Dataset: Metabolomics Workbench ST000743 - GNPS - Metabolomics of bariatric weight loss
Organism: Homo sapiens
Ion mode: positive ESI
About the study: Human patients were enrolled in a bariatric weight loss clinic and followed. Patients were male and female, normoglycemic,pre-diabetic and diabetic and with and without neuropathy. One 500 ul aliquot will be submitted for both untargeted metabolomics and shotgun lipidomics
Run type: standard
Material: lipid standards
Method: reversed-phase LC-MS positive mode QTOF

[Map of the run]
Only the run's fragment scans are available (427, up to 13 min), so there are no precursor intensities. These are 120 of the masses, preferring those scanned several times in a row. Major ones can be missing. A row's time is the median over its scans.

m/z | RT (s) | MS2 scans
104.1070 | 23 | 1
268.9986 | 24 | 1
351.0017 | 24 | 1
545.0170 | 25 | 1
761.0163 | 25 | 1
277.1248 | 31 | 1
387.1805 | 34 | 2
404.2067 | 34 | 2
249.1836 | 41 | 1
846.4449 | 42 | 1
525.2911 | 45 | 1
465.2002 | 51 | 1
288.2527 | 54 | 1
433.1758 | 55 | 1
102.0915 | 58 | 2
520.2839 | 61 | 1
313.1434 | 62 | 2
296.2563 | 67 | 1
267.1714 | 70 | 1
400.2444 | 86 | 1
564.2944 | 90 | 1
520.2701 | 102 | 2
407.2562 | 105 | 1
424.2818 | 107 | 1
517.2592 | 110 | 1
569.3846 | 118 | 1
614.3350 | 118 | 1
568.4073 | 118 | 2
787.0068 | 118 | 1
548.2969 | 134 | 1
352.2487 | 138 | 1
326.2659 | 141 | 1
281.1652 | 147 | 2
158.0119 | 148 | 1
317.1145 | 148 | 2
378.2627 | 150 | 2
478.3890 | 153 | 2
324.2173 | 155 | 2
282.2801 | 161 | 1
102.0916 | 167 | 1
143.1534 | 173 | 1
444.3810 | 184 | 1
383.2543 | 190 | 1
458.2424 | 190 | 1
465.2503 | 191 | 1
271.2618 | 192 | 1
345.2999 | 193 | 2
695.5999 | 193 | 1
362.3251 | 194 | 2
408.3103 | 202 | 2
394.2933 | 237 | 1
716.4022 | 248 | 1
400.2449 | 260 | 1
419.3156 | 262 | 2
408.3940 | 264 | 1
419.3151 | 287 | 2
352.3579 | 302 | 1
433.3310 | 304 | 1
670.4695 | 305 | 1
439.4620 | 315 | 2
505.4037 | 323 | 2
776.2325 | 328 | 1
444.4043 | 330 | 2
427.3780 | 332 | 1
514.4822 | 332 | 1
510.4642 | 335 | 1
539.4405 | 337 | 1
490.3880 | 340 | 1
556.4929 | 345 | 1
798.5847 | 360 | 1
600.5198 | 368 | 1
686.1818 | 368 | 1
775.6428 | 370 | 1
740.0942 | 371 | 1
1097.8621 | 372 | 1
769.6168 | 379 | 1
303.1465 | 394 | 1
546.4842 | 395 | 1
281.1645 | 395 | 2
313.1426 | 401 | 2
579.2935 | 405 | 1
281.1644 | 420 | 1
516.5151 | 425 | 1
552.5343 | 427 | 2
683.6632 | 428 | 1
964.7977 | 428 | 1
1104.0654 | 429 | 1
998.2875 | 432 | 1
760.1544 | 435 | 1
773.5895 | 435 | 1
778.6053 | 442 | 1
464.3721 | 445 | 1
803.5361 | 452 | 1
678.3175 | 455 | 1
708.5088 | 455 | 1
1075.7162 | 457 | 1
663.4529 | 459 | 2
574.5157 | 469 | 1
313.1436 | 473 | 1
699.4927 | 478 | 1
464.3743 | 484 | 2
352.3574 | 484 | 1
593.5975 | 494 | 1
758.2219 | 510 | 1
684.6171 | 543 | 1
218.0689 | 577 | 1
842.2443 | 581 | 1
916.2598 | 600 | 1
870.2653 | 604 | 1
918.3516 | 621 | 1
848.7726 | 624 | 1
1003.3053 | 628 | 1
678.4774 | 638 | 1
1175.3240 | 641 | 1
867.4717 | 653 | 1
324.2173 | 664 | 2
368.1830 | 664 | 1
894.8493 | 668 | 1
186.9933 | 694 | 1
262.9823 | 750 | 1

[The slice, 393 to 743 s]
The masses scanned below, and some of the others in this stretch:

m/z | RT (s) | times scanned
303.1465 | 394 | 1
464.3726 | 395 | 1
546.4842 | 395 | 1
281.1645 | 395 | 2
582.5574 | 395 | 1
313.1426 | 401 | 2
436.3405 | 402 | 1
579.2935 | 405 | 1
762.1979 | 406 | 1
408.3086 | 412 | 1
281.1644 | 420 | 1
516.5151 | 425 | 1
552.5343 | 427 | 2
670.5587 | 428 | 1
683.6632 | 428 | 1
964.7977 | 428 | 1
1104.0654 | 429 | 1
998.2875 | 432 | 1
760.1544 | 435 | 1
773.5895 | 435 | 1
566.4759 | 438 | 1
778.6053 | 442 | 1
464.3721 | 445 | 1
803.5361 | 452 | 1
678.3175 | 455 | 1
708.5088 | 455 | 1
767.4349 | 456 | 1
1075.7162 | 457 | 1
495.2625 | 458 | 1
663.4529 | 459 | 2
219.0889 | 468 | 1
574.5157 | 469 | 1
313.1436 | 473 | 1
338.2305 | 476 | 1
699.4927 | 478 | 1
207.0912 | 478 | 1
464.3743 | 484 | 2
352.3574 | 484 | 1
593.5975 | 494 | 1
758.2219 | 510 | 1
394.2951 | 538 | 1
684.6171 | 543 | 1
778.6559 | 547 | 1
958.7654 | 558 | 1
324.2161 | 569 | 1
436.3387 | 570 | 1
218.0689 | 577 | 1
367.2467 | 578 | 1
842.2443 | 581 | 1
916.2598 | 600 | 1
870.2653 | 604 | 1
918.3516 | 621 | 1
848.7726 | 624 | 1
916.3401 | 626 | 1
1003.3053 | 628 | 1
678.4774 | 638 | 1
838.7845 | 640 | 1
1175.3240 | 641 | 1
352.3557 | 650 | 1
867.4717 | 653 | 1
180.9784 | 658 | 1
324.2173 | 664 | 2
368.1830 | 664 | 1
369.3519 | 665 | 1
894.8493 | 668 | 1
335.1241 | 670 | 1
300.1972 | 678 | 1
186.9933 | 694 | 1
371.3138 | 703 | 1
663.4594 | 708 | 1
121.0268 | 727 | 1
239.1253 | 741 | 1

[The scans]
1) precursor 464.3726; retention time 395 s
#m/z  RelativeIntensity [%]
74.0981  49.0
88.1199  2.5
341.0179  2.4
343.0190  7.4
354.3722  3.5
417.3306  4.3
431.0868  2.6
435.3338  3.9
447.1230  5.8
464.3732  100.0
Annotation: Ion formula probably C28H50NO4+. A better scan would help confirm this.

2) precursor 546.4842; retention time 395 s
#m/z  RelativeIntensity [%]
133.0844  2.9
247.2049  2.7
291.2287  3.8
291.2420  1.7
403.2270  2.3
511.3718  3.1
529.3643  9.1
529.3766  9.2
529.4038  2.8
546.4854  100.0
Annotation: Ion formula C33H65NNaO3+; adduct and structure open. This ion alone may not settle the call.

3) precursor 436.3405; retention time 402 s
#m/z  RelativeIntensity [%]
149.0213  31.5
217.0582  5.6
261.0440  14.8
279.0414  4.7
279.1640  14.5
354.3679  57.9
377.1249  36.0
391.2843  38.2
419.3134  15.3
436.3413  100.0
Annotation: Ion formula probably C26H46NO4+. This spectrum alone may not be enough to confirm it.

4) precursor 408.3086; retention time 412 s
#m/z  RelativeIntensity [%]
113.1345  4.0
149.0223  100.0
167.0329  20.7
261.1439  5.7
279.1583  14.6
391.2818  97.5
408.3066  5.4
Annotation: Ion C24H42NO4+, likely [M+NH4]+ of C24H38O4; structure open. Confidence 0.87. Likely class: Benzene and substituted derivatives.
Fragment ions: 149.0223 C8H5O3+; 167.0329 C8H7O4+; 279.1583 C16H23O4+; 391.2818 C24H39O4+; 408.3066 C24H42NO4+ precursor

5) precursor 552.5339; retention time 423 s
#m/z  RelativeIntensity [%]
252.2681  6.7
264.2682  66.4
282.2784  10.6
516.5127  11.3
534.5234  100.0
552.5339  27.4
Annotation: ceramide; Cer 18:1;O2/17:0; C35H69NO3; [M+H]+. Double-bond positions are not determined.
Fragment ions: 252.2681 C17H34N+; 264.2682 C18H34N+; 282.2784 C18H36NO+; 516.5127 C35H66NO+; 534.5234 C35H68NO2+; 552.5339 C35H70NO3+ precursor

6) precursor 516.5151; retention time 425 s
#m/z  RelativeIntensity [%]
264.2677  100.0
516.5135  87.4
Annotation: Appears at about the same time as scan 5, and together they fit one molecule, C35H69NO3, as [M+H]+ there and [M+H-2H2O]+ here. A weak lead: Cer 35:1;O2, C35H69NO3, [M+H-2H2O]+. This ion alone may not settle the call. Confidence 0.57.
Fragment ions: 264.2677 C18H34N+; 516.5135 C35H66NO+ precursor

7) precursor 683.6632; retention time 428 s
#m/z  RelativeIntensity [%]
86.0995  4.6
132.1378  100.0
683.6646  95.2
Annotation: Tentative formulas, best first: C42H87N2O4+ 0.24. Low-mass fragments fit 132.1378 C7H18NO+.

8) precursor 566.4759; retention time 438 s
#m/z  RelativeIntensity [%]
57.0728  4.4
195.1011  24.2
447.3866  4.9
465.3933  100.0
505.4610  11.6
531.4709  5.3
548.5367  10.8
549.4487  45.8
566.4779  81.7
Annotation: Tentative formulas, best first: C34H64NO5+ 0.76. If right, neutral C34H60O5, [M+NH4]+. Assuming C34H64NO5+: assigned product ions: 549.4487 C34H61O5+, 505.4610 C33H61O3+, 465.3933 C29H53O4+, 195.1011 C11H15O3+. Neutral losses: NH3 to 549.4487.

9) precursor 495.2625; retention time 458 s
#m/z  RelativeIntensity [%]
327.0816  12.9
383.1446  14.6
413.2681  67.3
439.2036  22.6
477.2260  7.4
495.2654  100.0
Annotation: Ion formula probably C30H40O4P+. May be an in-source fragment.

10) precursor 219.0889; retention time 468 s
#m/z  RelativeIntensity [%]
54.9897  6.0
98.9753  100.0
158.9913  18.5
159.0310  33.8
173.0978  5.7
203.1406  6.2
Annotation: Reads as metal adduct ion. Confidence 0.71.

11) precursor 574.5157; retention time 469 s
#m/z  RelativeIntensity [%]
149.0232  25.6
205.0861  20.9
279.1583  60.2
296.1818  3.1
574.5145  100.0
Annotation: Ion formula C35H69NNaO3+; adduct and structure open. This ion alone may not settle the call.

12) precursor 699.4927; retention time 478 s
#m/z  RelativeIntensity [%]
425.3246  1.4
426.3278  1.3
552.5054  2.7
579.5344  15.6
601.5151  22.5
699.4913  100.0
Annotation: Probably PA 34:0, C37H73O8P, as [M+Na]+. Confidence 0.87.
Fragment ions: 579.5344 C35H72NaO4+; 601.5151 C37H70NaO4+; 699.4913 C37H73NaO8P+ precursor

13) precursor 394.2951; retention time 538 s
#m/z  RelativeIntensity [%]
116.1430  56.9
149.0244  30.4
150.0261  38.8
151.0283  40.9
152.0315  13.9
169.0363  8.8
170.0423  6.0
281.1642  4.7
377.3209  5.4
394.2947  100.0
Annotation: Low-mass fragments fit 116.1430 C7H18N+.

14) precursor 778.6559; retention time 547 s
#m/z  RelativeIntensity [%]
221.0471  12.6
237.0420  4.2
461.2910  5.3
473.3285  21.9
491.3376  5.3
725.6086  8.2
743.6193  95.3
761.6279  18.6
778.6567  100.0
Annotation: Neutral losses: NH3 to 761.6279, H2O + NH3 to 743.6193.

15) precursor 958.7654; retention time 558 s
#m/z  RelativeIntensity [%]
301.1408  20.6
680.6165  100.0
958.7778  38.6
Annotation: Ion formula probably C56H105NNaO9+. This ion alone may not settle the call. Confidence 0.72.

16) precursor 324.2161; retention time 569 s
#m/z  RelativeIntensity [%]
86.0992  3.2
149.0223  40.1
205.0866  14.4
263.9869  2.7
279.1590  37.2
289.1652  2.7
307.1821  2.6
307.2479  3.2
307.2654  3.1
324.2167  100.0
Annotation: Ion formula probably C18H30NO4+. This spectrum alone may not be enough to confirm it. Confidence 0.73.
Candidates for C18H26O4 [M+NH4]+, with the chance of each: Dipentyl phthalate, CCCCCOC(=O)c1ccccc1C(=O)OCCCCC, p=0.24; something else, p=0.76
Fragment ions: 149.0223 C8H5O3+; 279.1590 C16H23O4+; 324.2167 C18H30NO4+ precursor

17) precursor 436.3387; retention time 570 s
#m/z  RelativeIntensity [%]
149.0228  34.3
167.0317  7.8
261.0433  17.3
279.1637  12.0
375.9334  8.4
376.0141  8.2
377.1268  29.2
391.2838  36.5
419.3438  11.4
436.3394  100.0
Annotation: Unknown.

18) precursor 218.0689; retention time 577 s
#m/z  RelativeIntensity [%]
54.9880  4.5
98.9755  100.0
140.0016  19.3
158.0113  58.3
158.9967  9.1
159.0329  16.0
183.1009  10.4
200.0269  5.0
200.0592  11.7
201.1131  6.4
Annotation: Likely calcium adduct ion: CaC5H17NO4Na+. Confidence 0.55.

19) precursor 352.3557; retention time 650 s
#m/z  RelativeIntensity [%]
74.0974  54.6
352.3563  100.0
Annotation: Tentative formulas, best first: C23H46NO+ 0.63. If right, neutral C23H45NO, [M+H]+. Low-mass fragments fit 74.0974 C4H12N+.

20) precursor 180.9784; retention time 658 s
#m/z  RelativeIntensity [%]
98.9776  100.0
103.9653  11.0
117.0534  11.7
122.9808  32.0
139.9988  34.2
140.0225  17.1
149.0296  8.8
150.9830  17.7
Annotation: Reads as inorganic or metal-containing ion. Confidence 0.80.

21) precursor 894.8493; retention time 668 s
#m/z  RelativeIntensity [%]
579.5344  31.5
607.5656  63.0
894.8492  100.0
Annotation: Ion C56H112NO6+, likely [M+NH4]+ of C56H108O6; structure open. Confidence 0.99. Likely class: Glycerolipids.
Fragment ions: 579.5344 C37H71O4+; 607.5656 C39H75O4+; 894.8492 C56H112NO6+ precursor

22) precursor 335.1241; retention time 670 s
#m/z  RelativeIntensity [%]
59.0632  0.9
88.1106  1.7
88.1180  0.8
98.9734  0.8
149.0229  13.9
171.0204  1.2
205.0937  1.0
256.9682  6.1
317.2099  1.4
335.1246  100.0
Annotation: [M+Na]+ of C19H20O4; probably Benzyl butyl phthalate, CCCCOC(=O)c1ccccc1C(=O)OCc1ccccc1 or a near isomer. Confidence 0.80. Likely class: Benzene and substituted derivatives. This ion alone may not settle the call.
Fragment ions: 149.0229 C8H5O3+; 335.1246 C19H20NaO4+ precursor

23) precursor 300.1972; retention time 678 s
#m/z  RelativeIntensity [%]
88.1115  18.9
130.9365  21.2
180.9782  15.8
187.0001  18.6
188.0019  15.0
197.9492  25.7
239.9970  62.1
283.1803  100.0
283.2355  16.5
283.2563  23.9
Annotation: Low-mass fragments fit 88.1115 C5H14N+.

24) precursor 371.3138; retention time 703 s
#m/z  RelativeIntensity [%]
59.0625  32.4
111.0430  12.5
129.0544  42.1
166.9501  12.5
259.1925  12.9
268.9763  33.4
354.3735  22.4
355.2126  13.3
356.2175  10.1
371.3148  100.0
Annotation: Ion formula probably C22H43O4+.

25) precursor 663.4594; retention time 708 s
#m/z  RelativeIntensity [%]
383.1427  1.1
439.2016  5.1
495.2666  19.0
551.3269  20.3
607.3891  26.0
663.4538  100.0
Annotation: Likely Tris(2,4-di-tert-butylphenyl)phosphate, CC(C)(C)c1ccc(OP(=O)(Oc2ccc(C(C)(C)C)cc2C(C)(C)C)Oc2ccc(C(C)(C)C)cc2C(C)(C)C)c(C(C)(C)C)c1 (C42H63O4P, [M+H]+). Confidence 0.79. Likely class: Organic phosphoric acids and derivatives.
Candidates for C42H63O4P [M+H]+, with the chance of each: Tris(2,4-di-tert-butylphenyl)phosphate, CC(C)(C)c1ccc(OP(=O)(Oc2ccc(C(C)(C)C)cc2C(C)(C)C)Oc2ccc(C(C)(C)C)cc2C(C)(C)C)c(C(C)(C)C)c1, p=0.79; tris(3,5-ditert-butylphenyl) phosphate, CC(C)(C)c1cc(OP(=O)(Oc2cc(C(C)(C)C)cc(C(C)(C)C)c2)Oc2cc(C(C)(C)C)cc(C(C)(C)C)c2)cc(C(C)(C)C)c1, p=0.04; something else, p=0.17
Fragment ions: 383.1427 C22H24O4P+; 439.2016 C26H32O4P+; 495.2666 C30H40O4P+; 551.3269 C34H48O4P+; 607.3891 C38H56O4P+; 663.4538 C42H64O4P+ precursor

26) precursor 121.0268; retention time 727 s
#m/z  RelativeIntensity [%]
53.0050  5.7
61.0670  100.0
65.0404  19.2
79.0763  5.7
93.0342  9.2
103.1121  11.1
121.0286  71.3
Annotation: Unassigned.

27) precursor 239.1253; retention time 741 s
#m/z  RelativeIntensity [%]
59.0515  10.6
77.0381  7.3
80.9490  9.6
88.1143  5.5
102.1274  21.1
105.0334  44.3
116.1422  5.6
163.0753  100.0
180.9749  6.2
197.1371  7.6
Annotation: Ion formula probably C11H20NaO4+.

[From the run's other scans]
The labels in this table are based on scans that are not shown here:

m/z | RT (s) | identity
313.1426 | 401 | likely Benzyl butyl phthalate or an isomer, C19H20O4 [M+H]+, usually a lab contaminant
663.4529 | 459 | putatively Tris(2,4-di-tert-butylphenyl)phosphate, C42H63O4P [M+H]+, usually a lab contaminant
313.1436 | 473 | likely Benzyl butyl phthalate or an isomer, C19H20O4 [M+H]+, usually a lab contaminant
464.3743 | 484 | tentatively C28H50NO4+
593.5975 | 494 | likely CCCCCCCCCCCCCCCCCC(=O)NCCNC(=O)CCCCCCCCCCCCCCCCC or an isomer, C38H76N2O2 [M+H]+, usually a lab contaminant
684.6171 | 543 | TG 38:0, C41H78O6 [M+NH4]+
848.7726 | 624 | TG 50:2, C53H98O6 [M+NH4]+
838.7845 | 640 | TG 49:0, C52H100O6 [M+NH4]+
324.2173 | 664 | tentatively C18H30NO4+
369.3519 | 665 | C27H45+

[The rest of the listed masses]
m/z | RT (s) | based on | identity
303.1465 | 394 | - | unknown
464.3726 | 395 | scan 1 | tentatively C28H50NO4+
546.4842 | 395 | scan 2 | probably C33H65NNaO3+
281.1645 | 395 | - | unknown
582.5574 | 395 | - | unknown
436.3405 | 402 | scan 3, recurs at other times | tentatively C26H46NO4+ (perhaps background, or a peak's tail)
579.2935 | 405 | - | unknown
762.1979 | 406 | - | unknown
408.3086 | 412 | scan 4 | probably C24H38O4 [M+NH4]+
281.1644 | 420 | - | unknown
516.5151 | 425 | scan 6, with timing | probably [M+H-2H2O]+ of the molecule that gives 552.5343 (Cer 18:1;O2/17:0)
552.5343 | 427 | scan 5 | Cer 18:1;O2/17:0, C35H69NO3 [M+H]+
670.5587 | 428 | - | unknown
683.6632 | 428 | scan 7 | unknown
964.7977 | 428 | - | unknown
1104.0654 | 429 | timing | probably [2M+H]+ of the molecule that gives 552.5343 (Cer 18:1;O2/17:0)
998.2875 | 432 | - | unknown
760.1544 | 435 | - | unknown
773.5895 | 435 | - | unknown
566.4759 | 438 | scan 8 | unknown
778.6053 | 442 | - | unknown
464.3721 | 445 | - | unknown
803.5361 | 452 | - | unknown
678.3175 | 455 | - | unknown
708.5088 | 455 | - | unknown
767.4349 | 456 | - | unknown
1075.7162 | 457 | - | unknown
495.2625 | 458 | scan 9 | tentatively C30H40O4P+
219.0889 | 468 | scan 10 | probably a metal adduct ion
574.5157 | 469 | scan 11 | probably C35H69NNaO3+
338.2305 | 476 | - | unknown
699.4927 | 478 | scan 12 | likely PA 34:0, C37H73O8P [M+Na]+
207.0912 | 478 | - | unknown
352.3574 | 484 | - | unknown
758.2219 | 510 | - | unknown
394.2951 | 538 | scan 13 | unknown
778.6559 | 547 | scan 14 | unknown
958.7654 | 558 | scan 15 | tentatively C56H105NNaO9+
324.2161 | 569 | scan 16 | tentatively C18H30NO4+
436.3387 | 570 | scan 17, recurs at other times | unknown (perhaps background, or a peak's tail)
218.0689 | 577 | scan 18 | probably a calcium adduct ion
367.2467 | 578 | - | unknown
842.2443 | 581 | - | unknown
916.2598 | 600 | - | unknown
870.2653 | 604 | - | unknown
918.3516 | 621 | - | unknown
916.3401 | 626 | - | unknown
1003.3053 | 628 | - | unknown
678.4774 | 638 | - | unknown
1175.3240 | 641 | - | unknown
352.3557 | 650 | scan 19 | unknown
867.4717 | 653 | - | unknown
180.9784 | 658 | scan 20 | probably an inorganic or metal-containing ion
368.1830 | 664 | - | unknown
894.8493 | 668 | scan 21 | probably C56H108O6 [M+NH4]+
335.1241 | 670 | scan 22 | likely Benzyl butyl phthalate or an isomer, C19H20O4 [M+Na]+, usually a lab contaminant
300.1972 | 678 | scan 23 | unknown
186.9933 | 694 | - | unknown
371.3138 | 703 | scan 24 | tentatively C22H43O4+
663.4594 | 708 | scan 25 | likely Tris(2,4-di-tert-butylphenyl)phosphate, C42H63O4P [M+H]+, usually a lab contaminant
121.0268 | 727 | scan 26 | unknown
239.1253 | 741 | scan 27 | tentatively C11H20NaO4+

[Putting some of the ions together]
- At 427 s, 3 masses probably come from one molecule, Cer 18:1;O2/17:0 (C35H69NO3): 552.5343 [M+H]+, 516.5151 [M+H-2H2O]+ and 1104.0654 [2M+H]+.